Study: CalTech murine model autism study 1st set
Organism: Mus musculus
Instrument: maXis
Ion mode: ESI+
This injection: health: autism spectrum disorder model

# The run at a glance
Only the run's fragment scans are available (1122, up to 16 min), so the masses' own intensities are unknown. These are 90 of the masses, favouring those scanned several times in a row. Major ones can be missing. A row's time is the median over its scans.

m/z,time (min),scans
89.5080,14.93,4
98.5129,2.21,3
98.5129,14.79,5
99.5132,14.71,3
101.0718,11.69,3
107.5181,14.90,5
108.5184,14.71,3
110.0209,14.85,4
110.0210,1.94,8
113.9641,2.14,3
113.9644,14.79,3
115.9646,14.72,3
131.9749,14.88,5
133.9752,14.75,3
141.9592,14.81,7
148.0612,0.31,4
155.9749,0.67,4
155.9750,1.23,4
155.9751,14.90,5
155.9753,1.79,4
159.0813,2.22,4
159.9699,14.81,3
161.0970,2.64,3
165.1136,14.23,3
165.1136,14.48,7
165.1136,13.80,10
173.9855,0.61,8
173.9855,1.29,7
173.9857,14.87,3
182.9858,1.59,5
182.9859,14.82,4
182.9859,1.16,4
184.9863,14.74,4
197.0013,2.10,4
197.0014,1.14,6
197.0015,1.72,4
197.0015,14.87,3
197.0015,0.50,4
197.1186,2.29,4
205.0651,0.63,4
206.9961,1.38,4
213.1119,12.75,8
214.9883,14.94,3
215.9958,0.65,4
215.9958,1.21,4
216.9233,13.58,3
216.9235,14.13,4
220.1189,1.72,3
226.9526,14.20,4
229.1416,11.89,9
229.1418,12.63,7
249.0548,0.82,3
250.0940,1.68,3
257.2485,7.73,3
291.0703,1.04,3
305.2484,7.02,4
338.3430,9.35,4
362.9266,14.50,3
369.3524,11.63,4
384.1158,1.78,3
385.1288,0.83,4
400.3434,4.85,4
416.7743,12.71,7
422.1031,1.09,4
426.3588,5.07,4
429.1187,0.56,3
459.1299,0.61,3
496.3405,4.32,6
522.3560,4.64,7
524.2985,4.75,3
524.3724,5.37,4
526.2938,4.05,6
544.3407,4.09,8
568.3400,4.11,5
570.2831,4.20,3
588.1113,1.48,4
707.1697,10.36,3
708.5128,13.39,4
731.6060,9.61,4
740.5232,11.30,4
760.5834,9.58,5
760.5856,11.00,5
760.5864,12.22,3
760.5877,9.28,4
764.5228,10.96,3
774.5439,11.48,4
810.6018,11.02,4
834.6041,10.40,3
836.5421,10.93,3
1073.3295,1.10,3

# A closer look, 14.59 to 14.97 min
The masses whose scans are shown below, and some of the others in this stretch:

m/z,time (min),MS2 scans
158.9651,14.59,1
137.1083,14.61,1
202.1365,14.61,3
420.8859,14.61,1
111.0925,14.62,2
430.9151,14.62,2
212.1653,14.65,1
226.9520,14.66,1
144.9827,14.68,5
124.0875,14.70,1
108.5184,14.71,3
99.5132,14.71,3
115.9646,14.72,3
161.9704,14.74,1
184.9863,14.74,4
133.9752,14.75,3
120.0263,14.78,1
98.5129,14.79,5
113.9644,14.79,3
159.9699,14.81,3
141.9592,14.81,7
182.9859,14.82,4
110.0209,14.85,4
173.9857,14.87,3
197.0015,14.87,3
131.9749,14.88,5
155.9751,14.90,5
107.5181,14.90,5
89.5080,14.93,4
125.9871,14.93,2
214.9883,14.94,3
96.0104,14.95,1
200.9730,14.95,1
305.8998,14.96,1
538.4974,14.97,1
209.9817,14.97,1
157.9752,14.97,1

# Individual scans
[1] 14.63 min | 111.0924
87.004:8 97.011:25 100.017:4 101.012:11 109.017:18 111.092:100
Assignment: Ion formula probably C6H11N2+. A better scan would help confirm this.

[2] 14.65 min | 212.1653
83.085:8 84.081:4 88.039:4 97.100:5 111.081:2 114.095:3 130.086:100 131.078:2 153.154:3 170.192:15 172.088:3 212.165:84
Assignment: Ion formula probably C12H22NO2+. A better scan would help confirm this. Confidence 0.87.
Peaks: m/z 83.085 C6H11+ loss of C6H11NO2; m/z 97.100 C7H13+ loss of C5H9NO2; m/z 130.086 C6H12NO2+ loss of C6H10; m/z 212.165 C12H22NO2+ precursor
Ranked candidates for C12H21NO2 [M+H]+: 1-cyclohexylpiperidine-2-carboxylic acid, O=C(O)C1CCCCN1C1CCCCC1 (0.19); 1-(cyclohexylamino)cyclopentane-1-carboxylic acid, O=C(O)C1(NC2CCCCC2)CCCC1 (0.16); cyclohexyl piperidine-2-carboxylate, O=C(OC1CCCCC1)C1CCCCN1 (0.04); other (0.61)

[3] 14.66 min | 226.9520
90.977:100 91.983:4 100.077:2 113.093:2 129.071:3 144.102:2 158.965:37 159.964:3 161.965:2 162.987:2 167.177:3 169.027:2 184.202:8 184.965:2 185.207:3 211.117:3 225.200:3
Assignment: Likely salt cluster ion. Confidence 0.97.

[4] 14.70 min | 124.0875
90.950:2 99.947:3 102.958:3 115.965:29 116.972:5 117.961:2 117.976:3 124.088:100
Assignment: Ion formula probably C6H10N3+. A better scan would help confirm this.

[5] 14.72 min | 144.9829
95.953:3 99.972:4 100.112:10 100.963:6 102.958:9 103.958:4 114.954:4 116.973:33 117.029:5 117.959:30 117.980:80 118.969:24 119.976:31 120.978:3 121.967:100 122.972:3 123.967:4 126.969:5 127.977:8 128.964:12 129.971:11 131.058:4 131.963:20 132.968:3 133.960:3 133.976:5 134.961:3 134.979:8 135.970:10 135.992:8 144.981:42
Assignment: Likely inorganic or metal-containing ion. Confidence 0.80.

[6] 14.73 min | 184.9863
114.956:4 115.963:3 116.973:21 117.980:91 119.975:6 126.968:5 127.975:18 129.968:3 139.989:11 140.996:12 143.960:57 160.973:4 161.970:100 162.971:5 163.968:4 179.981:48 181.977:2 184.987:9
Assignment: Likely inorganic or metal-containing ion. Confidence 0.80.

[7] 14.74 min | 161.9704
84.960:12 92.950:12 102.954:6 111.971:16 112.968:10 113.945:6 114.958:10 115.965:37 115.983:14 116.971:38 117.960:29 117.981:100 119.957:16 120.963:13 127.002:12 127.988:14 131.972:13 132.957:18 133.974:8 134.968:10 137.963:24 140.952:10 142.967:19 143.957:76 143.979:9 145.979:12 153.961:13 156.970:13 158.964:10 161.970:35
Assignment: Likely inorganic or metal-containing ion. A better scan would help confirm this. Confidence 0.58.

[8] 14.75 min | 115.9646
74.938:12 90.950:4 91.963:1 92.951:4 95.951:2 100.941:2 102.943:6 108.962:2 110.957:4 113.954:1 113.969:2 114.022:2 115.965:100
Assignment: Likely inorganic or metal-containing ion. A better scan would help confirm this. Confidence 0.75.

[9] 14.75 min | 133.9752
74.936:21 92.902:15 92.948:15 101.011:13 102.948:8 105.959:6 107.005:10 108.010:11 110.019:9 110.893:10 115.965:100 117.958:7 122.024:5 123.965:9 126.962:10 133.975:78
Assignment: Likely inorganic or metal-containing ion. Confidence 0.80.

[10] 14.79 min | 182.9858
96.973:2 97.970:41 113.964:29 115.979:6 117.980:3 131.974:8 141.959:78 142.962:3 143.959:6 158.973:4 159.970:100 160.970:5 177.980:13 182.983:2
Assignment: Likely inorganic or metal-containing ion. Confidence 0.80.

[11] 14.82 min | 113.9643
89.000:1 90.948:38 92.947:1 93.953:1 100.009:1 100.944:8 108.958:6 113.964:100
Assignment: Reads as iron adduct ion (FeC2H4NO+). Confidence 0.96.

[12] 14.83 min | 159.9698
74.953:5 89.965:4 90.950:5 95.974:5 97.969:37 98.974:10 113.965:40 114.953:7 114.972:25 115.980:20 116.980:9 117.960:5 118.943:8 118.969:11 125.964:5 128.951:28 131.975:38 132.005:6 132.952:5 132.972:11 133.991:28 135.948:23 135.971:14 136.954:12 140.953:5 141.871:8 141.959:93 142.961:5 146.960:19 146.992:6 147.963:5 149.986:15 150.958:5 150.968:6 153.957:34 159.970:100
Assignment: Likely inorganic or metal-containing ion. Confidence 0.80.

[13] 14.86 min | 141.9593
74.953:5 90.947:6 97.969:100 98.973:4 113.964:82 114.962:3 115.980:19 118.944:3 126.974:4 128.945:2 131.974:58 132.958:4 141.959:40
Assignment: Likely inorganic or metal-containing ion. Confidence 0.80.

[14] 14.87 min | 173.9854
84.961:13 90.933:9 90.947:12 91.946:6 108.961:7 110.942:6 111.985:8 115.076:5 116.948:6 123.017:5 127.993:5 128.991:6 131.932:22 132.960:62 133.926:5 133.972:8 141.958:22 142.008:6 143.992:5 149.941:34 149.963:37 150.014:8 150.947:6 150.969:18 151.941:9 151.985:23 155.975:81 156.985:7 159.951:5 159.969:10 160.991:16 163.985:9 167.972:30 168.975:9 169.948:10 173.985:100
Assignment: Ion formula probably C5H4NO4S+.

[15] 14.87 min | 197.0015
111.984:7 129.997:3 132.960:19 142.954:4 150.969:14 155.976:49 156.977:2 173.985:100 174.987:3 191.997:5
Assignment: Likely inorganic or metal-containing ion. Confidence 0.80.

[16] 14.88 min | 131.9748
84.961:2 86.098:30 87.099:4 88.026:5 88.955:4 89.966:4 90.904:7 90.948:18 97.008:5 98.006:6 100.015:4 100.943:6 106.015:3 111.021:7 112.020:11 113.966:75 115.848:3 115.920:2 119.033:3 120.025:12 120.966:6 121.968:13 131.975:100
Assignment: Likely inorganic or metal-containing ion. Confidence 0.80.

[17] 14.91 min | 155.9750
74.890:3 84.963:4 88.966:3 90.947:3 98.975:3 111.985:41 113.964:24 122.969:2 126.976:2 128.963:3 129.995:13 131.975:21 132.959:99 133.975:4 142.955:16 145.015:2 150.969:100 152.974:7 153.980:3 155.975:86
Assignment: Likely inorganic or metal-containing ion. Confidence 0.80.

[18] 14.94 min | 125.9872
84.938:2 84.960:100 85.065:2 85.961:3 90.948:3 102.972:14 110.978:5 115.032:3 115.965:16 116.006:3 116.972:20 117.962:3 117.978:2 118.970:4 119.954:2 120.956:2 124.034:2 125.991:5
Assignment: Likely inorganic or metal-containing ion. Confidence 0.80.

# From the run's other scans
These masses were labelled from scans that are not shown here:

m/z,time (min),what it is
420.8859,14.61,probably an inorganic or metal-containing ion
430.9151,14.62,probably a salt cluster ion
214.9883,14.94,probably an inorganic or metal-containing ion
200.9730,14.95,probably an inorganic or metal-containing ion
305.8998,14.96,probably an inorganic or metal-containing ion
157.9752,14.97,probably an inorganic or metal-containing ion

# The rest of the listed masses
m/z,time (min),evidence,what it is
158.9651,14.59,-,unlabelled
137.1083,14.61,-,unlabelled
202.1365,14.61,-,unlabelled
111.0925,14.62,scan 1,tentatively C6H11N2+
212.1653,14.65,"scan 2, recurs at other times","tentatively C12H22NO2+ (perhaps background, or a peak's tail)"
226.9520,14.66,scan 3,probably a salt cluster ion
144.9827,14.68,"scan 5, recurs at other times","probably an inorganic or metal-containing ion (perhaps background, or a peak's tail)"
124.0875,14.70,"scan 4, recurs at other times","tentatively C6H10N3+ (perhaps background, or a peak's tail)"
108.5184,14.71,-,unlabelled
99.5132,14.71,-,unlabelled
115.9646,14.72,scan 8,probably an inorganic or metal-containing ion
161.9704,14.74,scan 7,probably an inorganic or metal-containing ion
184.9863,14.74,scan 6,probably an inorganic or metal-containing ion
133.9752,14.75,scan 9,probably an inorganic or metal-containing ion
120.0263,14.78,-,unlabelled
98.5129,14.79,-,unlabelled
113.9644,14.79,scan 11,probably an iron adduct ion
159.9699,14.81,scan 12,probably an inorganic or metal-containing ion
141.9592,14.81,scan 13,probably an inorganic or metal-containing ion
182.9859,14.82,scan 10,probably an inorganic or metal-containing ion
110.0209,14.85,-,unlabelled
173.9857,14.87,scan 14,tentatively C5H4NO4S+
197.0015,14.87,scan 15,probably an inorganic or metal-containing ion
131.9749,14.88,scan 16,probably an inorganic or metal-containing ion
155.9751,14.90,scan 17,probably an inorganic or metal-containing ion
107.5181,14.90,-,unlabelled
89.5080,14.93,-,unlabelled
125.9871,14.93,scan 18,probably an inorganic or metal-containing ion
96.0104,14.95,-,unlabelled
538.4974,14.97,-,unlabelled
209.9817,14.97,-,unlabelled